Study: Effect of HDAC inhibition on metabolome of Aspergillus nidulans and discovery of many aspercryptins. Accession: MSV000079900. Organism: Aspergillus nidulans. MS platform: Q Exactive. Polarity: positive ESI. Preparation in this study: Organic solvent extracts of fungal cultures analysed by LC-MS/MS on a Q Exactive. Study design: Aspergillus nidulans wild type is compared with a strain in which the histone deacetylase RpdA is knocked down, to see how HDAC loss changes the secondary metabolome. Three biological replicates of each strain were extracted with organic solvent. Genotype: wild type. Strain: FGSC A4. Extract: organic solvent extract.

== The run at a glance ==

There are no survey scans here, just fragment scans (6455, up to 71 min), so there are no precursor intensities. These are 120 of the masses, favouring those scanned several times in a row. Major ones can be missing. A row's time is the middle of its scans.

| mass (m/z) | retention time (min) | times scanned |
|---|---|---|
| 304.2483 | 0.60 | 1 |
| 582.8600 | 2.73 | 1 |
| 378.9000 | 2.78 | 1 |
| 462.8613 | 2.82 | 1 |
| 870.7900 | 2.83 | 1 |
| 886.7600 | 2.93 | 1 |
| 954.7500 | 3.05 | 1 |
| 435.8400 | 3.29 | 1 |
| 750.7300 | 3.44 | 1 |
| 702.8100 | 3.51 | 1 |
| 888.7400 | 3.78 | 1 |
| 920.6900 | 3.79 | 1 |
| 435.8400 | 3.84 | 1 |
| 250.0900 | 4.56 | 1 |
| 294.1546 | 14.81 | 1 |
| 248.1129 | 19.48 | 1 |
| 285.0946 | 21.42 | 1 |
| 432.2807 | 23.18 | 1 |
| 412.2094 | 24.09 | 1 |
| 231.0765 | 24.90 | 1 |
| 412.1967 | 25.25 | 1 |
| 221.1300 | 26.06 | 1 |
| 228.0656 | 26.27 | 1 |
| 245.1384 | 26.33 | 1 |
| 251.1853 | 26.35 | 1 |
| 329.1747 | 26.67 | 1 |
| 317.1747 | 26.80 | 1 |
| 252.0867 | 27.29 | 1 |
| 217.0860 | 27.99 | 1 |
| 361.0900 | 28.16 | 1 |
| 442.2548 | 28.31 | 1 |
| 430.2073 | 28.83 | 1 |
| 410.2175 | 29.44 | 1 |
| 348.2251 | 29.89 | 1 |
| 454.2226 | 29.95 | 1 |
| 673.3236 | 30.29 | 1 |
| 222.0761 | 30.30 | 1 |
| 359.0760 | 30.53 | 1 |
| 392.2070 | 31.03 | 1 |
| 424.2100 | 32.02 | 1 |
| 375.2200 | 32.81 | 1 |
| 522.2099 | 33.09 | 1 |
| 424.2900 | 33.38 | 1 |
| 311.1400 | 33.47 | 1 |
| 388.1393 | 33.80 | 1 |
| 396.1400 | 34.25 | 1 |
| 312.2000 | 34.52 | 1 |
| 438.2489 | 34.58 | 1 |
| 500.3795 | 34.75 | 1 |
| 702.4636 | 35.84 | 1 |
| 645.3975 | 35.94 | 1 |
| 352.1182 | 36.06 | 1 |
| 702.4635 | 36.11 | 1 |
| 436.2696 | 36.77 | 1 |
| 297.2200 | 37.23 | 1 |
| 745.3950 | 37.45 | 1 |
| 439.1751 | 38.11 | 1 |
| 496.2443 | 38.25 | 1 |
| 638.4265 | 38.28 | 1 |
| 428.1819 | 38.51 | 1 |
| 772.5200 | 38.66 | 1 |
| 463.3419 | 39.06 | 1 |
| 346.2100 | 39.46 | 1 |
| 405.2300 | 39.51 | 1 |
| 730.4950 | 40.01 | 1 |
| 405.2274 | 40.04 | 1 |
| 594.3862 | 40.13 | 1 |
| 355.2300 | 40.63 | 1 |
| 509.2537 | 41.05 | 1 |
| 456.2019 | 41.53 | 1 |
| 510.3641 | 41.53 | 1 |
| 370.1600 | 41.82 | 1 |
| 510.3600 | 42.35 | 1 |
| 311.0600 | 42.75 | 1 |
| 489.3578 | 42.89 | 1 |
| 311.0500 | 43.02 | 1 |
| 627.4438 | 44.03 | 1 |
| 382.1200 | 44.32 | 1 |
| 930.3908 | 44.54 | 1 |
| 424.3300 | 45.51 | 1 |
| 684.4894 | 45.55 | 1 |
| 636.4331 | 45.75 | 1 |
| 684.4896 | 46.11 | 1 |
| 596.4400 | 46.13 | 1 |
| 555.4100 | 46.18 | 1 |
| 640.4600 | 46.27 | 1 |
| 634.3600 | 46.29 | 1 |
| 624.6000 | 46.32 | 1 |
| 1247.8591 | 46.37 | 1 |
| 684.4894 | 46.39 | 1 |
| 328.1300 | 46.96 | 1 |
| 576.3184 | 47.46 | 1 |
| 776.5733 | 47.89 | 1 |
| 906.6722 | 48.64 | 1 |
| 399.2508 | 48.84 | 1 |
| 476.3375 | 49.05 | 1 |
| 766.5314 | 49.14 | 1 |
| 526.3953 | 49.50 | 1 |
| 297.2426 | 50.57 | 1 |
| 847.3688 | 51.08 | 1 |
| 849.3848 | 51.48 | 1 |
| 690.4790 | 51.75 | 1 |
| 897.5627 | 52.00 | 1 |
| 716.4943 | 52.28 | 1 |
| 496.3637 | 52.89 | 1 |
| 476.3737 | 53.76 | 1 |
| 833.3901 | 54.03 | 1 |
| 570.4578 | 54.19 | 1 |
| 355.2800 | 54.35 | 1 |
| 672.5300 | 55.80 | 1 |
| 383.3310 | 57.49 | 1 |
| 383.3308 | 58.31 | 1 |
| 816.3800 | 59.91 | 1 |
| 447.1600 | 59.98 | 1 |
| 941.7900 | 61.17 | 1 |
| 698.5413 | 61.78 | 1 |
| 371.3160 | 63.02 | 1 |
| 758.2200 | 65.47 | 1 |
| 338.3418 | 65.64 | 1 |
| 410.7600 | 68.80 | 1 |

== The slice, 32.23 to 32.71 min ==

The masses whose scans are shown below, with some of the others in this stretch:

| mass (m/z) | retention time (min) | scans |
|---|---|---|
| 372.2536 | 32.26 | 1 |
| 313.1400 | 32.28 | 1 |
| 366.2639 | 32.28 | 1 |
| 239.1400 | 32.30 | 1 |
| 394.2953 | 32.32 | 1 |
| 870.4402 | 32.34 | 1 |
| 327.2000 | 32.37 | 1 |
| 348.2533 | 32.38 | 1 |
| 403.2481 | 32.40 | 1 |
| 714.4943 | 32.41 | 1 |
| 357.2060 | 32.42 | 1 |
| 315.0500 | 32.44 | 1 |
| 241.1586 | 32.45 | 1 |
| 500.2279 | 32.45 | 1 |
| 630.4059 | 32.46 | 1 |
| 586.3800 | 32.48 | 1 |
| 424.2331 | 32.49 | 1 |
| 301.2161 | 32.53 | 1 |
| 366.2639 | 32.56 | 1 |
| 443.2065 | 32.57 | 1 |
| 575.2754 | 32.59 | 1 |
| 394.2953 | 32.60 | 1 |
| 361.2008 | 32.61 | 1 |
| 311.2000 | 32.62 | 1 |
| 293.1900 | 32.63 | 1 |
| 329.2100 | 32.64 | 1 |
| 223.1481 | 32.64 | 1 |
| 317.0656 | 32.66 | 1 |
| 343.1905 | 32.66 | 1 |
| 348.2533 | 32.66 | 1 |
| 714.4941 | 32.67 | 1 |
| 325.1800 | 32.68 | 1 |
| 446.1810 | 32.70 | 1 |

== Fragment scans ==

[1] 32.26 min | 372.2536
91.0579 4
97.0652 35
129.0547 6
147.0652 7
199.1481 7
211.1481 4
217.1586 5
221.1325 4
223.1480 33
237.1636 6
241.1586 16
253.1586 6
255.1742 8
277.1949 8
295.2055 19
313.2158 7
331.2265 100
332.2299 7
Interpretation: Ion formula probably C23H34NO3+.
Annotated peaks:
97.0652 C6H9O+
129.0547 C6H9O3+
199.1481 C15H19+
211.1481 C16H19+
217.1586 C15H21O+
223.1480 C17H19+
237.1636 C18H21+
241.1586 C17H21O+
253.1586 C18H21O+
255.1742 C18H23O+
277.1949 C21H25+
295.2055 C21H27O+ (loss of C2H7NO2)
313.2158 C21H29O2+ (loss of C2H5NO)
331.2265 C21H31O3+ (loss of C2H3N)

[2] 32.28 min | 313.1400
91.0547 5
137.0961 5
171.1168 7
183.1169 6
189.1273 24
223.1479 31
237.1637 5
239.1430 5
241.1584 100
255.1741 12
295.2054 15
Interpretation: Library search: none. Formula: undetermined. Small ions: 171.1168 C13H15+, 91.0547 C7H7+.

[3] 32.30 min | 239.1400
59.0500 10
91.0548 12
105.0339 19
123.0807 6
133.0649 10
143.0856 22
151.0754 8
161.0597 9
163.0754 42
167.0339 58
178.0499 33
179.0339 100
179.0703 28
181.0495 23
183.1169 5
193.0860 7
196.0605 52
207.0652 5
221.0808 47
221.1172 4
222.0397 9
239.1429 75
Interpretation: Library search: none. Formula: undetermined. Small ions: 143.0856 C11H11+, 123.0807 C8H11O+, 91.0548 C7H7+, 59.0500 C3H7O+.

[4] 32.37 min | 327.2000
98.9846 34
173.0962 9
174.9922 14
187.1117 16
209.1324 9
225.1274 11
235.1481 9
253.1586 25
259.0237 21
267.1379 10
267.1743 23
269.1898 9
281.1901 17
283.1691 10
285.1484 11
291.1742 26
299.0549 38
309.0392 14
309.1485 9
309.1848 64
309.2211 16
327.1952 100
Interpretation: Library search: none. Formula: undetermined.

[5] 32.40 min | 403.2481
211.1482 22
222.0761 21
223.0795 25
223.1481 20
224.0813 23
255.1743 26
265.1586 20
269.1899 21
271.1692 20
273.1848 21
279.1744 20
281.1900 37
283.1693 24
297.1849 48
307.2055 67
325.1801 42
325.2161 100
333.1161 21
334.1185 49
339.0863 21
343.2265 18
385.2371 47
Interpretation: Ion formula C24H35O5+; adduct and structure open.
Annotated peaks:
211.1482 C16H19+
223.1481 C17H19+
255.1743 C18H23O+
269.1899 C19H25O+
271.1692 C18H23O2+
273.1848 C18H25O2+
281.1900 C20H25O+
283.1693 C19H23O2+
297.1849 C20H25O2+
307.2055 C22H27O+
325.1801 C21H25O3+
325.2161 C22H29O2+ (loss of C2H6O3)
343.2265 C22H31O3+ (loss of C2H4O2)
385.2371 C24H33O4+ (loss of H2O)

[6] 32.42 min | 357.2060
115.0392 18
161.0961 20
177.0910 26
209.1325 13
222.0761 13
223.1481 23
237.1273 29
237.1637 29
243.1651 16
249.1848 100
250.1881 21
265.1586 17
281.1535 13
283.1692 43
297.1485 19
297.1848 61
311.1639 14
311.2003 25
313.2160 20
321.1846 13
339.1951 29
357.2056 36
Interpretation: Ion formula C22H29O4+; adduct and structure open.
Annotated peaks:
115.0392 C5H7O3+
161.0961 C11H13O+
177.0910 C11H13O2+
209.1325 C16H17+
223.1481 C17H19+
237.1273 C17H17O+
237.1637 C18H21+
249.1848 C16H25O2+
265.1586 C19H21O+ (loss of C3H8O3)
281.1535 C19H21O2+ (loss of C3H8O2)
283.1692 C19H23O2+ (loss of C3H6O2)
297.1485 C19H21O3+ (loss of C3H8O)
297.1848 C20H25O2+ (loss of C2H4O2)
311.1639 C20H23O3+ (loss of C2H6O)
311.2003 C21H27O2+ (loss of CH2O2)
313.2160 C21H29O2+ (loss of CO2)
321.1846 C22H25O2+ (loss of 2 H2O)
339.1951 C22H27O3+ (loss of H2O)
357.2056 C22H29O4+ (precursor)

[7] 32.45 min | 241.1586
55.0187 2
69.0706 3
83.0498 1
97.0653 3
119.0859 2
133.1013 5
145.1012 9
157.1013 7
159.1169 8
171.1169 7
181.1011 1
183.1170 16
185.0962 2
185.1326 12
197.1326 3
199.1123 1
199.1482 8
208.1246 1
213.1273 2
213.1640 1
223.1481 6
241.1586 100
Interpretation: Ion formula C17H21O+; adduct and structure open.
Annotated peaks:
55.0187 C3H3O+
69.0706 C5H9+
83.0498 C5H7O+
97.0653 C6H9O+
119.0859 C9H11+
133.1013 C10H13+
145.1012 C11H13+ (loss of C6H8O)
157.1013 C12H13+ (loss of C5H8O)
159.1169 C12H15+ (loss of C5H6O)
171.1169 C13H15+ (loss of C4H6O)
181.1011 C14H13+ (loss of C3H8O)
183.1170 C14H15+ (loss of C3H6O)
185.0962 C13H13O+ (loss of C4H8)
185.1326 C14H17+ (loss of C3H4O)
197.1326 C15H17+ (loss of C2H4O)
199.1123 C14H15O+ (loss of C3H6)
199.1482 C15H19+ (loss of C2H2O)
213.1273 C15H17O+ (loss of C2H4)
213.1640 C16H21+ (loss of CO)
223.1481 C17H19+ (loss of H2O)
241.1586 C17H21O+ (precursor)

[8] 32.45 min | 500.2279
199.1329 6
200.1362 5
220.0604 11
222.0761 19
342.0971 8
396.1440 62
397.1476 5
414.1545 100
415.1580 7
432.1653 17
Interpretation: Likely formula C27H33NO8 ([M+H]+, ion C27H34NO8+).
Annotated peaks:
199.1329 C11H19O3+
220.0604 C11H10NO4+
222.0761 C11H12NO4+
342.0971 C18H16NO6+
396.1440 C22H22NO6+
414.1545 C22H24NO7+ (loss of C5H10O)
432.1653 C22H26NO8+ (loss of C5H8)

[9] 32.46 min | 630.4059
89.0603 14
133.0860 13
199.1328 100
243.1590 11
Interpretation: Ion formula probably C29H60NO13+.
Annotated peaks:
89.0603 C4H9O2+
133.0860 C6H13O3+
199.1328 C11H19O3+
243.1590 C13H23O4+

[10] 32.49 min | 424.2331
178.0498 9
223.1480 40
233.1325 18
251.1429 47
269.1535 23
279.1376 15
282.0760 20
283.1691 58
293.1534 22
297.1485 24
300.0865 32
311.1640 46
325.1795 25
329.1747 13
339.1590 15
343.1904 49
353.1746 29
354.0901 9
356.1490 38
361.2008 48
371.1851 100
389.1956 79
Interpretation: Likely formula C22H30O7 ([M+NH4]+, ion C22H34NO7+).
Annotated peaks:
178.0498 C9H8NO3+
223.1480 C17H19+
233.1325 C18H17+
279.1376 C19H19O2+
283.1691 C19H23O2+
293.1534 C20H21O2+
297.1485 C19H21O3+
311.1640 C20H23O3+
325.1795 C21H25O3+
329.1747 C20H25O4+
339.1590 C21H23O4+
343.1904 C21H27O4+
353.1746 C22H25O4+
361.2008 C21H29O5+ (loss of CH5NO2)
371.1851 C22H27O5+ (loss of 2 H2O + NH3)
389.1956 C22H29O6+ (loss of H2O + NH3)
Chance of each structure for C22H30O7 [M+NH4]+:
0.18 C=C1CC23CC1(O)CCC2C1(C=O)CC(O)CC(C)(C(=O)OC)C1C3C(=O)OC
0.05 C=C1C(O)C23CC1(O)CCC2C1(C=O)CCCC(C)(C(=O)OC)C1C3C(=O)OC
0.05 C=C1CC23CC1(O)C(O)CC2C1(C=O)CCCC(C)(C(=O)OC)C1C3C(=O)OC
0.04 C=C1CC23CC1(O)CCC2C1(C=O)CCC(O)C(C)(C(=O)OC)C1C3C(=O)OC
0.68 other

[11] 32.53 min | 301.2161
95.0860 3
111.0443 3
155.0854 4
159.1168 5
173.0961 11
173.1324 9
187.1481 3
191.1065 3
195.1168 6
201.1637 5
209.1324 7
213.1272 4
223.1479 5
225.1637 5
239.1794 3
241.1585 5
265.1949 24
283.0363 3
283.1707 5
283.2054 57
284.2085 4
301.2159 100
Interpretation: Ion formula C20H29O2+; adduct and structure open.
Annotated peaks:
95.0860 C7H11+
111.0443 C6H7O2+
155.0854 C12H11+
159.1168 C12H15+
173.0961 C12H13O+
173.1324 C13H17+
187.1481 C14H19+
191.1065 C12H15O2+
201.1637 C15H21+
213.1272 C15H17O+ (loss of C5H12O)
223.1479 C17H19+
225.1637 C17H21+ (loss of C3H8O2)
239.1794 C18H23+ (loss of C2H6O2)
241.1585 C17H21O+ (loss of C3H8O)
265.1949 C20H25+ (loss of 2 H2O)
283.2054 C20H27O+ (loss of H2O)
301.2159 C20H29O2+ (precursor)

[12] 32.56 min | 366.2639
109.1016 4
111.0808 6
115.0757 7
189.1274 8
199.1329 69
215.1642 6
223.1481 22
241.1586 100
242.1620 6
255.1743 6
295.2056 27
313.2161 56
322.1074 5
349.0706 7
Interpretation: Likely formula C21H32O4 ([M+NH4]+, ion C21H36NO4+).
Annotated peaks:
109.1016 C8H13+
111.0808 C7H11O+
115.0757 C6H11O2+
189.1274 C13H17O+
199.1329 C11H19O3+
215.1642 C12H23O3+
255.1743 C18H23O+
295.2056 C21H27O+
313.2161 C21H29O2+ (loss of 2 H2O + NH3)

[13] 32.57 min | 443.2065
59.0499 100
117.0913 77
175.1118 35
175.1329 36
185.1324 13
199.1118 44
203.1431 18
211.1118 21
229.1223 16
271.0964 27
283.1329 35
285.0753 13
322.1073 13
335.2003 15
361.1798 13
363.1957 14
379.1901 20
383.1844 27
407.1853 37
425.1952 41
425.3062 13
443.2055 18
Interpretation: Precursor ion composition C25H31O7+; no structure assigned.
Annotated peaks:
59.0499 C3H7O+
117.0913 C6H13O2+
175.1118 C12H15O+
175.1329 C9H19O3+
185.1324 C14H17+
199.1118 C14H15O+
203.1431 C14H19O+
211.1118 C15H15O+
229.1223 C15H17O2+
271.0964 C16H15O4+
283.1329 C18H19O3+
285.0753 C16H13O5+
335.2003 C23H27O2+
361.1798 C24H25O3+
363.1957 C24H27O3+ (loss of CH4O4)
379.1901 C24H27O4+ (loss of CH2O2 + H2O)
383.1844 C23H27O5+ (loss of C2H4O2)
407.1853 C25H27O5+ (loss of 2 H2O)
425.1952 C25H29O6+ (loss of H2O)
443.2055 C25H31O7+ (precursor)

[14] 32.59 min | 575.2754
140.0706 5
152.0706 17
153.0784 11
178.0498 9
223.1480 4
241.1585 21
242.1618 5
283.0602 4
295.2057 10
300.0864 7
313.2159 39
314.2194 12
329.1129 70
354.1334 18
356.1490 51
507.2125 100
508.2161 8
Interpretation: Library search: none. Candidate ion formulas, none certain: C33H39N2O7+ 0.12. Precursor loses C5H8 to 507.2125.

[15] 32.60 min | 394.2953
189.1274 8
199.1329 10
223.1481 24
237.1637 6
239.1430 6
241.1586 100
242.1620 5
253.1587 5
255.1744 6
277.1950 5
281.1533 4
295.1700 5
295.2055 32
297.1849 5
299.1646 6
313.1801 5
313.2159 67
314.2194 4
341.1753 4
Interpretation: Likely formula C23H36O4 ([M+NH4]+, ion C23H40NO4+). Much of the strong signal is not assigned to this ion.

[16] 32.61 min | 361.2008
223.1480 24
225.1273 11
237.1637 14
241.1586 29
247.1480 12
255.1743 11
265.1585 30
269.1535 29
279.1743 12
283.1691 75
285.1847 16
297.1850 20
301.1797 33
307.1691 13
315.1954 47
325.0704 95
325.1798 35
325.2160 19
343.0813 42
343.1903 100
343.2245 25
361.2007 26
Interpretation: Ion formula C21H29O5+; adduct and structure open.
Annotated peaks:
223.1480 C17H19+
225.1273 C16H17O+
237.1637 C18H21+
241.1586 C17H21O+
247.1480 C19H19+
255.1743 C18H23O+
265.1585 C19H21O+
269.1535 C18H21O2+ (loss of C3H8O3)
279.1743 C20H23O+
283.1691 C19H23O2+ (loss of C2H6O3)
285.1847 C19H25O2+ (loss of C2H4O3)
297.1850 C20H25O2+ (loss of CH2O2 + H2O)
301.1797 C19H25O3+ (loss of C2H4O2)
307.1691 C21H23O2+ (loss of 3 H2O)
315.1954 C20H27O3+ (loss of CH2O2)
325.1798 C21H25O3+ (loss of 2 H2O)
343.1903 C21H27O4+ (loss of H2O)
361.2007 C21H29O5+ (precursor)

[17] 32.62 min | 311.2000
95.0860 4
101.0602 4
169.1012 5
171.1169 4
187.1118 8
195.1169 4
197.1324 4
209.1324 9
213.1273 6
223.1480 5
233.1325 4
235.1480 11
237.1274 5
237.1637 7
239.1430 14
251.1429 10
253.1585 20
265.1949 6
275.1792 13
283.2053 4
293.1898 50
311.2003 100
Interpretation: Ion formula C21H27O2+; adduct and structure open.
Annotated peaks:
95.0860 C7H11+
101.0602 C5H9O2+
169.1012 C13H13+
171.1169 C13H15+
187.1118 C13H15O+
195.1169 C15H15+
197.1324 C15H17+
209.1324 C16H17+
213.1273 C15H17O+ (loss of C6H10O)
223.1480 C17H19+ (loss of C4H8O2)
233.1325 C18H17+
235.1480 C18H19+ (loss of C3H8O2)
237.1274 C17H17O+ (loss of C4H10O)
237.1637 C18H21+ (loss of C3H6O2)
239.1430 C17H19O+ (loss of C4H8O)
251.1429 C18H19O+ (loss of C3H8O)
253.1585 C18H21O+ (loss of C3H6O)
265.1949 C20H25+ (loss of CH2O2)
275.1792 C21H23+ (loss of 2 H2O)
283.2053 C20H27O+ (loss of CO)
293.1898 C21H25O+ (loss of H2O)
311.2003 C21H27O2+ (precursor)

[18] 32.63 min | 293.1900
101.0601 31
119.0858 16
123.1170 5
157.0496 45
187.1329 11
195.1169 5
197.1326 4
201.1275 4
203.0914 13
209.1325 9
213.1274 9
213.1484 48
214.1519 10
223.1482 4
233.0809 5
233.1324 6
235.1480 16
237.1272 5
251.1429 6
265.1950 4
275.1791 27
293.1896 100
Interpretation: Ion formula C21H25O+; adduct and structure open. This ion alone may not settle the call.

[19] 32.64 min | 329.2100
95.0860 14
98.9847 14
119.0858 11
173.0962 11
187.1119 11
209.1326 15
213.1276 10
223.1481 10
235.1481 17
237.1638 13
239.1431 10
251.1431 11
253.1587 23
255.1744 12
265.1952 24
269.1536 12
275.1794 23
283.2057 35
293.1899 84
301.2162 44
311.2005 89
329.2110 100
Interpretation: Ion formula C21H29O3+; adduct and structure open.
Annotated peaks:
95.0860 C7H11+
119.0858 C9H11+
173.0962 C12H13O+
187.1119 C13H15O+
209.1326 C16H17+
213.1276 C15H17O+
223.1481 C17H19+
235.1481 C18H19+
237.1638 C18H21+ (loss of C3H8O3)
239.1431 C17H19O+ (loss of C4H10O2)
251.1431 C18H19O+
253.1587 C18H21O+ (loss of C3H8O2)
255.1744 C18H23O+ (loss of C3H6O2)
265.1952 C20H25+ (loss of CH2O2 + H2O)
269.1536 C18H21O2+ (loss of C3H8O)
275.1794 C21H23+ (loss of 3 H2O)
283.2057 C20H27O+ (loss of CH2O2)
293.1899 C21H25O+ (loss of 2 H2O)
301.2162 C20H29O2+ (loss of CO)
311.2005 C21H27O2+ (loss of H2O)
329.2110 C21H29O3+ (precursor)

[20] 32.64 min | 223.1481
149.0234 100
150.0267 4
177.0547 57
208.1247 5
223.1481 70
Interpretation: Ion formula C17H19+; adduct and structure open. This ion alone may not settle the call. Much of the strong signal is not assigned to this ion.

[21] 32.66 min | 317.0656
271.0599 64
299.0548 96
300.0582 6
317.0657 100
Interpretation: Ion formula C16H13O7+; adduct and structure open.
Annotated peaks:
271.0599 C15H11O5+ (loss of CH2O2)
299.0548 C16H11O6+ (loss of H2O)
317.0657 C16H13O7+ (precursor)

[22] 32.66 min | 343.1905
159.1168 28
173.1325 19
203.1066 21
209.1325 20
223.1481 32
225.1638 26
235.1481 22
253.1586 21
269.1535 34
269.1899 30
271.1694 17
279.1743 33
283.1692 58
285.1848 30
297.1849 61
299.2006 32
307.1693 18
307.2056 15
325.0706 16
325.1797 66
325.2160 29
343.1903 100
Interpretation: Ion formula C21H27O4+; adduct and structure open.
Annotated peaks:
159.1168 C12H15+
173.1325 C13H17+
203.1066 C13H15O2+
209.1325 C16H17+
223.1481 C17H19+
225.1638 C17H21+
235.1481 C18H19+
253.1586 C18H21O+ (loss of C3H6O3)
269.1535 C18H21O2+ (loss of C3H6O2)
269.1899 C19H25O+ (loss of C2H2O3)
271.1694 C18H23O2+ (loss of C3H4O2)
279.1743 C20H23O+ (loss of CH2O2 + H2O)
283.1692 C19H23O2+ (loss of C2H4O2)
285.1848 C19H25O2+ (loss of C2H2O2)
297.1849 C20H25O2+ (loss of CH2O2)
299.2006 C20H27O2+ (loss of CO2)
307.1693 C21H23O2+ (loss of 2 H2O)
325.1797 C21H25O3+ (loss of H2O)
343.1903 C21H27O4+ (precursor)

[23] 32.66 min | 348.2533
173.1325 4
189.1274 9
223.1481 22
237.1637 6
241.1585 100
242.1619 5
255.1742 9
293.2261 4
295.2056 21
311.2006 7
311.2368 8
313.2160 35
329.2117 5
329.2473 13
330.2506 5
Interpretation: Likely formula C21H30O3 ([M+NH4]+, ion C21H34NO3+). Much of the strong signal is not assigned to this ion.

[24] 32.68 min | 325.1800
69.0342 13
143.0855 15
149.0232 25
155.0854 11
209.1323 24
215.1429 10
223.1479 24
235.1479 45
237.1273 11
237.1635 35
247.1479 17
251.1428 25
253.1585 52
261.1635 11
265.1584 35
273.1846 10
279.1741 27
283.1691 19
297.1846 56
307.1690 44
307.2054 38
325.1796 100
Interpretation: Ion formula C21H25O3+; adduct and structure open.
Annotated peaks:
69.0342 C4H5O+
143.0855 C11H11+
149.0232 C8H5O3+
155.0854 C12H11+
209.1323 C16H17+
215.1429 C15H19O+
223.1479 C17H19+
235.1479 C18H19+ (loss of C3H6O3)
237.1273 C17H17O+ (loss of C4H8O2)
237.1635 C18H21+ (loss of C3H4O3)
247.1479 C19H19+ (loss of C2H6O3)
251.1428 C18H19O+ (loss of C3H6O2)
253.1585 C18H21O+ (loss of C3H4O2)
261.1635 C20H21+ (loss of CH2O2 + H2O)
265.1584 C19H21O+ (loss of C2H4O2)
279.1741 C20H23O+ (loss of CH2O2)
283.1691 C19H23O2+ (loss of C2H2O)
297.1846 C20H25O2+ (loss of CO)
307.1690 C21H23O2+ (loss of H2O)
325.1796 C21H25O3+ (precursor)

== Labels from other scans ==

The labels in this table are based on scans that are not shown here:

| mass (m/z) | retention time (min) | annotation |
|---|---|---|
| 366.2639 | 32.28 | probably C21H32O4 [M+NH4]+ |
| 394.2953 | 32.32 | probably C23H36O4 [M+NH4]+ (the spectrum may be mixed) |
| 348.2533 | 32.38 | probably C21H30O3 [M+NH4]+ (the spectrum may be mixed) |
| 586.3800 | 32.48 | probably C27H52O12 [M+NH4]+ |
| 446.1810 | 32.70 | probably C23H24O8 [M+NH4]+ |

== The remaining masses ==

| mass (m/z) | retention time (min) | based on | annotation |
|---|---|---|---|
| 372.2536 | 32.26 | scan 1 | tentatively C23H34NO3+ |
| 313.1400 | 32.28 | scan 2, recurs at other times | not assigned (perhaps background, or a peak's tail) |
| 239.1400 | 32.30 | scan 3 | not assigned |
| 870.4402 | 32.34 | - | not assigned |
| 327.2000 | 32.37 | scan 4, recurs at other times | not assigned (perhaps background, or a peak's tail) |
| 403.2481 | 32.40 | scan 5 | C24H35O5+ |
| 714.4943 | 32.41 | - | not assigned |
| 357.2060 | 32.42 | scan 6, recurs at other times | C22H29O4+ (perhaps background, or a peak's tail) |
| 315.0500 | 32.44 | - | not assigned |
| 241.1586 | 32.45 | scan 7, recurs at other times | C17H21O+ (perhaps background, or a peak's tail) |
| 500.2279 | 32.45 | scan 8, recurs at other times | probably C27H33NO8 [M+H]+ (perhaps background, or a peak's tail) |
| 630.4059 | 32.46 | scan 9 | tentatively C29H60NO13+ |
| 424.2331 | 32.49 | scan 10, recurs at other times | probably C22H30O7 [M+NH4]+ (perhaps background, or a peak's tail) |
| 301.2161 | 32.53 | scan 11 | C20H29O2+ |
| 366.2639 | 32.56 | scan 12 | probably C21H32O4 [M+NH4]+ |
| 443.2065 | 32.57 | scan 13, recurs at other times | C25H31O7+ (perhaps background, or a peak's tail) |
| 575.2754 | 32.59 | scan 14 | not assigned |
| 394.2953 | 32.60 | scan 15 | probably C23H36O4 [M+NH4]+ (the spectrum may be mixed) |
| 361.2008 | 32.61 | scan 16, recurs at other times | C21H29O5+ (perhaps background, or a peak's tail) |
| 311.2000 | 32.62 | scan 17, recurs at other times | C21H27O2+ (perhaps background, or a peak's tail) |
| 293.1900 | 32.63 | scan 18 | probably C21H25O+ |
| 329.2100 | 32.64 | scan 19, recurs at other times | C21H29O3+ (perhaps background, or a peak's tail) |
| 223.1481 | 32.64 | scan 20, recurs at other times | probably C17H19+ (the spectrum may be mixed) (perhaps background, or a peak's tail) |
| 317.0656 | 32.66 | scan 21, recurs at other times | C16H13O7+ (perhaps background, or a peak's tail) |
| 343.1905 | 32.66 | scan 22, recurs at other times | C21H27O4+ (perhaps background, or a peak's tail) |
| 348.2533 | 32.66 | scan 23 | probably C21H30O3 [M+NH4]+ (the spectrum may be mixed) |
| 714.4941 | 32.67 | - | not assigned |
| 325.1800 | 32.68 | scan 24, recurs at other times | C21H25O3+ (perhaps background, or a peak's tail) |